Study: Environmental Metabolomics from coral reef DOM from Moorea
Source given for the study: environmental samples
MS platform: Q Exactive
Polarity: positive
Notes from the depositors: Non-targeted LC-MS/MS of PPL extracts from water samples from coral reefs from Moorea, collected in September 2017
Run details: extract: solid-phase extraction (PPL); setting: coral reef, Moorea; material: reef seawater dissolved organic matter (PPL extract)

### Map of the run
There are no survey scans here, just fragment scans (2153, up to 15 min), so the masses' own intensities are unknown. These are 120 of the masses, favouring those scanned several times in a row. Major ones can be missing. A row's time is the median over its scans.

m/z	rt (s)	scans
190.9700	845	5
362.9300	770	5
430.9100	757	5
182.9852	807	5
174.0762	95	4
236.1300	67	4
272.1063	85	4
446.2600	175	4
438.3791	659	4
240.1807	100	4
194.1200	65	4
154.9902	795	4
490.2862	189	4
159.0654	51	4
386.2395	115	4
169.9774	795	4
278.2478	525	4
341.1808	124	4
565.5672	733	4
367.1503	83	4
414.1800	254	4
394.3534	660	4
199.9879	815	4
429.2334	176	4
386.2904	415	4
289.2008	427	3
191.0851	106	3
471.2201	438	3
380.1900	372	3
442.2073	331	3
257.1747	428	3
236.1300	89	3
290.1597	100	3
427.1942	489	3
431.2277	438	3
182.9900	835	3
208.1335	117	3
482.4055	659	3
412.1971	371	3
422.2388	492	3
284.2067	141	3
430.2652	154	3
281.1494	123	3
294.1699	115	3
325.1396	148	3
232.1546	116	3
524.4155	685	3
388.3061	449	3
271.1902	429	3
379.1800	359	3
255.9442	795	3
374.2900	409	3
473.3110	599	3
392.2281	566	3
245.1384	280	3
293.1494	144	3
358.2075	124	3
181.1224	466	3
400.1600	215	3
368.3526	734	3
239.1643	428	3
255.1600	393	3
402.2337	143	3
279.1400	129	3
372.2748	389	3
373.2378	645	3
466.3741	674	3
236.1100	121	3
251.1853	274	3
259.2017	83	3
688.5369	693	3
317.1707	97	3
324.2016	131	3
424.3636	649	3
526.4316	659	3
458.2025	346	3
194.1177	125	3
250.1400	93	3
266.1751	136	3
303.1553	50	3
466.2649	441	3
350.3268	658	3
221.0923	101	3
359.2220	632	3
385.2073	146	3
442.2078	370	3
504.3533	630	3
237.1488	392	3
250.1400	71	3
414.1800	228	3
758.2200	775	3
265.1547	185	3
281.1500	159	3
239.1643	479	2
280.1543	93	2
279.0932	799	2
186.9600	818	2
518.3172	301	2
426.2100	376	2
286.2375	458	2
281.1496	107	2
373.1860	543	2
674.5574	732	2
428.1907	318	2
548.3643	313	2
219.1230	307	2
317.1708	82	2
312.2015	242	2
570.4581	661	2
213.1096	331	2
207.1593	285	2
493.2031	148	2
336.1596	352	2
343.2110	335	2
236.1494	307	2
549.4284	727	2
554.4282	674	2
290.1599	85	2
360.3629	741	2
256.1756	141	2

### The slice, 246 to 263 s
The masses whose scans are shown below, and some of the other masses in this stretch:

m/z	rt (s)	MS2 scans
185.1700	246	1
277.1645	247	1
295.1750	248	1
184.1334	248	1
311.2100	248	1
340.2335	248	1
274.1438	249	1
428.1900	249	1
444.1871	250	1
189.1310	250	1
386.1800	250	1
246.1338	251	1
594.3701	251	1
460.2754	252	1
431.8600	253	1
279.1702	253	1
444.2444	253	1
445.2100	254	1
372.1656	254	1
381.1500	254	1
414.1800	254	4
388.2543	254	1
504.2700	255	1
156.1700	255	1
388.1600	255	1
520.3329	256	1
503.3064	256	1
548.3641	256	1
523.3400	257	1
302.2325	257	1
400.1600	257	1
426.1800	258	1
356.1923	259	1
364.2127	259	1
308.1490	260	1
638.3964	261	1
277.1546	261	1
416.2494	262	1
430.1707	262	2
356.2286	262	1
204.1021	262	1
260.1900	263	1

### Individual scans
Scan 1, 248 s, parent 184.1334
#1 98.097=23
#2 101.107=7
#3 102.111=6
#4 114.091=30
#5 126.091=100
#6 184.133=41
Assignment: Ion formula C10H18NO2+; adduct and structure open.
Fragment ions:
  184.133: C10H18NO2+ precursor
  126.091: C7H12NO+ (loss of C3H6O)
  114.091: C6H12NO+ (loss of C4H6O)
  98.097: C6H12N+ (loss of C4H6O2)

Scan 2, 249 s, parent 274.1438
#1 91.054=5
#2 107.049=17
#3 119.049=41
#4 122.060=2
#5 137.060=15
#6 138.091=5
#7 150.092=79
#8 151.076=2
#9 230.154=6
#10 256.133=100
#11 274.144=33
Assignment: Ion C16H20NO3+, likely [M+H]+ of C16H19NO3; structure open.
Fragment ions:
  274.144: C16H20NO3+ precursor
  256.133: C16H18NO2+ (loss of H2O)
  230.154: C15H20NO+ (loss of CO2)
  150.092: C9H12NO+ (loss of C7H8O2)
  138.091: C8H12NO+ (loss of C8H8O2)
  137.060: C8H9O2+ (loss of C8H11NO)
  119.049: C8H7O+ (loss of C8H13NO2)
  107.049: C7H7O+ (loss of C9H13NO2)
  91.054: C7H7+ (loss of C9H13NO3)

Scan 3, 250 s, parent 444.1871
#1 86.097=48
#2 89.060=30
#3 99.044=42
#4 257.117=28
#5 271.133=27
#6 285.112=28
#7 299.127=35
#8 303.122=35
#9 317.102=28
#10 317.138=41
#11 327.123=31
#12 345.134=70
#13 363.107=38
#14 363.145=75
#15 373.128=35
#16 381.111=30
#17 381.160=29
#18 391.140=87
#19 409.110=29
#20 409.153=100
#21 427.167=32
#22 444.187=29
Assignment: Ion formula C20H30NO10+; adduct and structure open.
Fragment ions:
  444.187: C20H30NO10+ precursor
  391.140: C20H23O8+ (loss of 2 H2O + NH3)
  373.128: C20H21O7+
  363.145: C19H23O7+
  345.134: C19H21O6+
  327.123: C19H19O5+
  317.138: C18H21O5+
  317.102: C17H17O6+
  303.122: C17H19O5+
  299.127: C18H19O4+
  285.112: C17H17O4+
  271.133: C17H19O3+
  99.044: C5H7O2+
  89.060: C4H9O2+

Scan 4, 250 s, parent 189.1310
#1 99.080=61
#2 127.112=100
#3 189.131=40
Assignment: Ion C10H21OS+, likely [M]+ of C10H21OS; structure open.
Possible structures for C10H21OS [M]+ (probability):
  CCCCCC(=O)CC[S+](C)C (in silico), p=15%
  other, p=85%
Fragment ions:
  189.131: C10H21OS+ precursor
  127.112: C8H15O+ (loss of C2H6S)
  99.080: C6H11O+ (loss of C4H10S)

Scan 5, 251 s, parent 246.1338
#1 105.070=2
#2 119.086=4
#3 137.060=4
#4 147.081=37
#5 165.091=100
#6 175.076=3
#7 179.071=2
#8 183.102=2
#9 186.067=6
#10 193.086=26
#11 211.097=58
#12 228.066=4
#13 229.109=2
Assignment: Ion C11H20NO5+, likely [M+NH4]+ of C11H16O5; structure open.
Fragment ions:
  211.097: C11H15O4+ (loss of H2O + NH3)
  193.086: C11H13O3+ (loss of 2 H2O + NH3)
  165.091: C10H13O2+
  147.081: C10H11O+

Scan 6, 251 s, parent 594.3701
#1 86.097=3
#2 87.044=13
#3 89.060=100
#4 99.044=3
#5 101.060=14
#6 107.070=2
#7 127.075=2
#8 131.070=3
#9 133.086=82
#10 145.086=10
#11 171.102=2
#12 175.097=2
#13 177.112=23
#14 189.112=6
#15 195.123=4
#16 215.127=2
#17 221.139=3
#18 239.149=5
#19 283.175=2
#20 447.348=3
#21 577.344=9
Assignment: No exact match. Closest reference: dodecaethylene glycol, OCCOCCOCCOCCOCCOCCOCCOCCOCCOCCOCCOCCO ([M+NH4]+ 564.3590), shifted by +30.0106 (+CH2O). Formula C25H52O14, [M+NH4]+. The formula is firmer than the structure.
Fragment ions:
  577.344: C25H53O14+ (loss of NH3)
  221.139: C10H21O5+
  177.112: C8H17O4+
  175.097: C8H15O4+
  133.086: C6H13O3+
  131.070: C6H11O3+
  89.060: C4H9O2+
  87.044: C4H7O2+

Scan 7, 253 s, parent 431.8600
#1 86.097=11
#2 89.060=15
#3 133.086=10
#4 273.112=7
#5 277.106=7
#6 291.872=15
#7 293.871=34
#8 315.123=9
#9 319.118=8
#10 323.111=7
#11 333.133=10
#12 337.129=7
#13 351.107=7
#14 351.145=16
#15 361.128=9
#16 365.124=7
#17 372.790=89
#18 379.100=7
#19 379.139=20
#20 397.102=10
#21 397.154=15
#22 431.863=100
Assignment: Small ions: 133.086 C6H13O3+, 89.060 C4H9O2+, 86.097 C5H12N+. Commonly read as 89.060 (polyethylene glycol unit), though other structures fit. No formula scored well. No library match.

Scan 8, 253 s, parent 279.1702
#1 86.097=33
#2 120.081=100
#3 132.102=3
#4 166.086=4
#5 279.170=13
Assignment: Tentatively H-Phe-Leu-OH, CC(C)CC(NC(=O)C(N)Cc1ccccc1)C(=O)O or a related isomer (C15H22N2O3, [M+H]+).
Fragment ions:
  279.170: C15H23N2O3+ precursor
  120.081: C8H10N+ (loss of C7H13NO3)
  86.097: C5H12N+ (loss of C10H11NO3)

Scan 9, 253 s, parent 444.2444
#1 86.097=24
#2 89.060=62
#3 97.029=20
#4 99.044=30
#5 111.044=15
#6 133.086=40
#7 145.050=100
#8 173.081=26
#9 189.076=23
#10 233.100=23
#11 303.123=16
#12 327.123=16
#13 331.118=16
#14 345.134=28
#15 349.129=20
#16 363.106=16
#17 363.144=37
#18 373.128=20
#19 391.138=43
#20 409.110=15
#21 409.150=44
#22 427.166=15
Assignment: Ion formula C18H38NO11+; adduct and structure open.

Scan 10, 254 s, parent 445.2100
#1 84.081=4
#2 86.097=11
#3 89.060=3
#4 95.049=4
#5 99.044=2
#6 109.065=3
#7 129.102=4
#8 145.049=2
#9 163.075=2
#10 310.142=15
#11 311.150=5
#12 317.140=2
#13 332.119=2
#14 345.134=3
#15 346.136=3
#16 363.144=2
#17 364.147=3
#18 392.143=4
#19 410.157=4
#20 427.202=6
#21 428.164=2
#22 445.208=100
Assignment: Small ions: 145.049 C6H9O4+, 129.102 C6H13N2O+, 109.065 C7H9O+, 99.044 C5H7O2+, 95.049 C6H7O+, 89.060 C4H9O2+, 86.097 C5H12N+, 84.081 C5H10N+. Commonly read as 89.060 (polyethylene glycol unit), 86.097 (leucine or isoleucine immonium), 84.081 (lysine or pipecolate immonium), though other structures fit. No formula scored well. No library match.

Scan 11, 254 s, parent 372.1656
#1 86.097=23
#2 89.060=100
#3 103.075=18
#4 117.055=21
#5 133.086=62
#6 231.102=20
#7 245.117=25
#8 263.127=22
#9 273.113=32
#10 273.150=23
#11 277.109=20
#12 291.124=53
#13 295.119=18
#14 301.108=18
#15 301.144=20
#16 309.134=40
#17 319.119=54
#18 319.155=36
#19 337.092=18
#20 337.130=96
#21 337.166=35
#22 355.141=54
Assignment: Ion formula C17H26NO8+; adduct and structure open.
Fragment ions:
  309.134: C16H21O6+ (loss of CH5NO2)
  301.108: C17H17O5+
  295.119: C15H19O6+ (loss of C2H7NO2)
  291.124: C16H19O5+
  263.127: C15H19O4+ (loss of C2H7NO4)
  245.117: C15H17O3+
  231.102: C14H15O3+
  133.086: C6H13O3+
  117.055: C5H9O3+
  103.075: C5H11O2+
  89.060: C4H9O2+

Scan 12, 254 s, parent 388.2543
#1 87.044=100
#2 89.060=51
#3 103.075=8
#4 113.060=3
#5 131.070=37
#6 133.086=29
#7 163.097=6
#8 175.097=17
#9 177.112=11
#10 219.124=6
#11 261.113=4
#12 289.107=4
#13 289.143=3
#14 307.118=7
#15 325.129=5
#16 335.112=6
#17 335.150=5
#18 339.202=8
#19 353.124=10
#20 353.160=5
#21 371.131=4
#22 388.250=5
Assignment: Tentatively COC(COCCOCCOCCOCCOCCOCCO)OC or a related isomer (C16H34O9, [M+NH4]+). Class: Organooxygen compounds.
Fragment ions:
  388.250: C16H38NO9+ precursor
  339.202: C15H31O8+
  177.112: C8H17O4+
  175.097: C8H15O4+
  163.097: C7H15O4+
  133.086: C6H13O3+
  131.070: C6H11O3+
  103.075: C5H11O2+
  89.060: C4H9O2+
  87.044: C4H7O2+

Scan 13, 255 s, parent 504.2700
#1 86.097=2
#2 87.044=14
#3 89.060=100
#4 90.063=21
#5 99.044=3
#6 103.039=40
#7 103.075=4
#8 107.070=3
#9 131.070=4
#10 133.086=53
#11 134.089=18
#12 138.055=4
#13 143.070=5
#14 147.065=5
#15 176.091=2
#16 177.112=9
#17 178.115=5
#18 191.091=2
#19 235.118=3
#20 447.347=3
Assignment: Small ions: 133.086 C6H13O3+, 103.039 C4H7O3+, 89.060 C4H9O2+, 87.044 C4H7O2+. Commonly read as 133.086 (polyethylene glycol unit), 89.060 (polyethylene glycol unit), though other structures fit. Formula candidates: C22H44NNaO8P+ 0.18. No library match.

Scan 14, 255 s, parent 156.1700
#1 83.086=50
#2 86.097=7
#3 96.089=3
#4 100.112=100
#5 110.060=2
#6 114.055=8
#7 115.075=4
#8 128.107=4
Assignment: No formula scored well. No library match.

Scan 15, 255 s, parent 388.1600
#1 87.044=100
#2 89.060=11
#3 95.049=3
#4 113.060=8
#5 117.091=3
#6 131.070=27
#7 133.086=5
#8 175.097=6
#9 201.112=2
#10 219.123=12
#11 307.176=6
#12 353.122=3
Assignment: Best ion formula, uncertain: C17H26NO9+.
Fragment ions:
  219.123: C10H19O5+ (loss of C7H7NO4)
  175.097: C8H15O4+
  133.086: C6H13O3+
  131.070: C6H11O3+
  113.060: C6H9O2+
  89.060: C4H9O2+
  87.044: C4H7O2+

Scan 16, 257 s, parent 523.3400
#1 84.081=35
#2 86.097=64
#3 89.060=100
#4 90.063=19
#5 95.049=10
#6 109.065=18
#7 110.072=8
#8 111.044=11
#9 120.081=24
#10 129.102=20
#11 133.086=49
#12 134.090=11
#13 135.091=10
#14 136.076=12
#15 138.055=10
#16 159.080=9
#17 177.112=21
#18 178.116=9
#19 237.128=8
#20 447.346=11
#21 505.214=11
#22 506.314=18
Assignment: Losses from the precursor: NH3 to 506.314. Small ions: 138.055 C7H8NO2+, 136.076 C8H10NO+, 133.086 C6H13O3+, 129.102 C6H13N2O+, 120.081 C8H10N+, 111.044 C6H7O2+, 110.072 C5H8N3+, 109.065 C7H9O+, 95.049 C6H7O+, 89.060 C4H9O2+, 86.097 C5H12N+, 84.081 C5H10N+. Commonly read as 133.086 (polyethylene glycol unit), 120.081 (phenylalanine immonium), 89.060 (polyethylene glycol unit), though other structures fit. No formula scored well. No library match.

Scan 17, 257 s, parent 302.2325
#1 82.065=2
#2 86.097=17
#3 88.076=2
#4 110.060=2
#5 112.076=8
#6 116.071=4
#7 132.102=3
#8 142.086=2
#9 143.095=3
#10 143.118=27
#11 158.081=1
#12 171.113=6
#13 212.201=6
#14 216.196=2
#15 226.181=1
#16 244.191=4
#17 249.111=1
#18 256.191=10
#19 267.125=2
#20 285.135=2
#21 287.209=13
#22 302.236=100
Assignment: Losses from the precursor: C2H6O to 256.191. Small ions: 142.086 C7H12NO2+, 132.102 C6H14NO2+, 116.071 C5H10NO2+, 112.076 C6H10NO+, 88.076 C4H10NO+, 86.097 C5H12N+, 82.065 C5H8N+. Commonly read as 86.097 (leucine or isoleucine immonium), though other structures fit. No formula scored well. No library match.

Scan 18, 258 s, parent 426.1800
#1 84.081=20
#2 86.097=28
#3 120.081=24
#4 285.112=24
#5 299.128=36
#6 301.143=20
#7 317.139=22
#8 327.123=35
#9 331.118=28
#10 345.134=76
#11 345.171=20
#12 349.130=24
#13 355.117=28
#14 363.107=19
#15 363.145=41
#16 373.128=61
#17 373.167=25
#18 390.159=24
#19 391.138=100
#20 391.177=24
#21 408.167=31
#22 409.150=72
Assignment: Losses from the precursor: 2 H2O to 390.159. Small ions: 120.081 C8H10N+, 86.097 C5H12N+, 84.081 C5H10N+. Commonly read as 120.081 (phenylalanine immonium), 86.097 (leucine or isoleucine immonium), 84.081 (lysine or pipecolate immonium), though other structures fit. No formula scored well. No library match.

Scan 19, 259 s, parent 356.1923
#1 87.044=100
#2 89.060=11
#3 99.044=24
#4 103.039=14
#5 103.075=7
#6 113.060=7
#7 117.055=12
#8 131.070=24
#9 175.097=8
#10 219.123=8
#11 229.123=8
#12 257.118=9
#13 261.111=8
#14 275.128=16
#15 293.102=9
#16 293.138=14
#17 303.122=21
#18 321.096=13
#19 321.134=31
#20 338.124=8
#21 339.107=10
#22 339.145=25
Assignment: Tentatively COC(=O)COCCOCCOCCOCCOCC(=O)OC or a related isomer (C14H26O9, [M+NH4]+). This scan alone may not settle the call.
Possible structures for C14H26O9 [M+NH4]+ (probability):
  COC(=O)COCCOCCOCCOCCOCC(=O)OC, p=7%
  O=C(O)CCOCCOCCOCCOCCOCCC(=O)O, p=4%
  other, p=89%
Fragment ions:
  219.123: C10H19O5+ (loss of C4H11NO4)
  175.097: C8H15O4+ (loss of C6H15NO5)
  131.070: C6H11O3+
  117.055: C5H9O3+
  113.060: C6H9O2+
  103.075: C5H11O2+
  103.039: C4H7O3+
  99.044: C5H7O2+
  89.060: C4H9O2+
  87.044: C4H7O2+

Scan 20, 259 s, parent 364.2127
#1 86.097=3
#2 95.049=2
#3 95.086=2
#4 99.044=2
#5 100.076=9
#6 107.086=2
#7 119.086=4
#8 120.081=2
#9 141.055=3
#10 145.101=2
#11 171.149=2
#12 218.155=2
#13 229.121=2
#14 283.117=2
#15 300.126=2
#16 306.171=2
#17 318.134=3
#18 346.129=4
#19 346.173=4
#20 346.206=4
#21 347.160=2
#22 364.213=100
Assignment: Ion formula C20H30NO5+; adduct and structure open.
Fragment ions:
  364.213: C20H30NO5+ precursor
  306.171: C17H24NO4+ (loss of C3H6O)
  218.155: C14H20NO+ (loss of C6H10O4)
  145.101: C11H13+
  141.055: C7H9O3+
  120.081: C8H10N+
  119.086: C9H11+
  107.086: C8H11+
  100.076: C5H10NO+
  99.044: C5H7O2+
  95.086: C7H11+
  95.049: C6H7O+
  86.097: C5H12N+

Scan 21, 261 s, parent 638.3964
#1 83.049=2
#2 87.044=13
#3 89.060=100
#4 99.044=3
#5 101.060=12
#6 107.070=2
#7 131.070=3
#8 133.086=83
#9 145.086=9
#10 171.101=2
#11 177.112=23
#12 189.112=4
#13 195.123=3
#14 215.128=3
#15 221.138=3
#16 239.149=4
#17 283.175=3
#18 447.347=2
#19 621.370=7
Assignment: Level 3: related to the [M+NH4]+ ion of HO-PEG13-OH, OCCOCCOCCOCCOCCOCCOCCOCCOCCOCCOCCOCCOCCO, with +CH2O (+30.0106 Da). Formula C27H56O15, [M+NH4]+. The formula is firmer than the structure.
Fragment ions:
  221.138: C10H21O5+
  177.112: C8H17O4+
  133.086: C6H13O3+
  89.060: C4H9O2+
  87.044: C4H7O2+

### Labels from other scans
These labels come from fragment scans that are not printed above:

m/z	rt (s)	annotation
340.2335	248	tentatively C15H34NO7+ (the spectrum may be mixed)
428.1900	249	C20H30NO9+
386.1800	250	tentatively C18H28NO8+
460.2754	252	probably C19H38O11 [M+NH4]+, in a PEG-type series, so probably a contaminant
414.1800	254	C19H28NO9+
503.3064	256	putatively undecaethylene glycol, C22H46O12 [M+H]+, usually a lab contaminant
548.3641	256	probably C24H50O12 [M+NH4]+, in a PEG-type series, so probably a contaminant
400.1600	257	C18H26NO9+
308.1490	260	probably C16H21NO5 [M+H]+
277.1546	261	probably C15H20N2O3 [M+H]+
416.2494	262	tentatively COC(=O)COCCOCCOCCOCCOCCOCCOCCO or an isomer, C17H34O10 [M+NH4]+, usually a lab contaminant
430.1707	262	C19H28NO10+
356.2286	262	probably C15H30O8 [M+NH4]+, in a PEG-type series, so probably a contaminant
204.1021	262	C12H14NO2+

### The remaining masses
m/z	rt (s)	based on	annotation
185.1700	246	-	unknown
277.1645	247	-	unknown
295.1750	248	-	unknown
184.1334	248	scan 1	C10H18NO2+
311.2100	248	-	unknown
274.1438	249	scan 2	probably C16H19NO3 [M+H]+
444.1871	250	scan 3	C20H30NO10+
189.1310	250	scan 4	probably C10H21OS [M]+
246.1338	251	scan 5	probably C11H16O5 [M+NH4]+
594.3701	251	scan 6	probably C25H52O14 [M+NH4]+, in a PEG-type series, so probably a contaminant
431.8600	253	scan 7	unknown
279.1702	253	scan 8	tentatively H-Phe-Leu-OH or an isomer, C15H22N2O3 [M+H]+
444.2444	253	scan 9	probably C18H38NO11+
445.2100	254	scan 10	unknown
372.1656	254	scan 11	C17H26NO8+
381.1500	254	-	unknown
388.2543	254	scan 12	tentatively COC(COCCOCCOCCOCCOCCOCCO)OC or an isomer, C16H34O9 [M+NH4]+, usually a lab contaminant
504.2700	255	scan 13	unknown
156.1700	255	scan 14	unknown
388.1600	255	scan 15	tentatively C17H26NO9+
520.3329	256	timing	probably [M+NH4]+ of the molecule that gives 503.3064 (putatively undecaethylene glycol), usually a lab contaminant
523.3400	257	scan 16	unknown
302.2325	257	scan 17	unknown
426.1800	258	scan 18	unknown
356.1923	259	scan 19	tentatively COC(=O)COCCOCCOCCOCCOCC(=O)OC or an isomer, C14H26O9 [M+NH4]+, usually a lab contaminant
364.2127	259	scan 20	C20H30NO5+
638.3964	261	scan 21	probably C27H56O15 [M+NH4]+, in a PEG-type series, so probably a contaminant
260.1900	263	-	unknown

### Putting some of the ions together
- At 256 s, 2 masses probably come from one molecule, putatively undecaethylene glycol (C22H46O12), usually a lab contaminant: 503.3064 [M+H]+ and 520.3329 [M+NH4]+.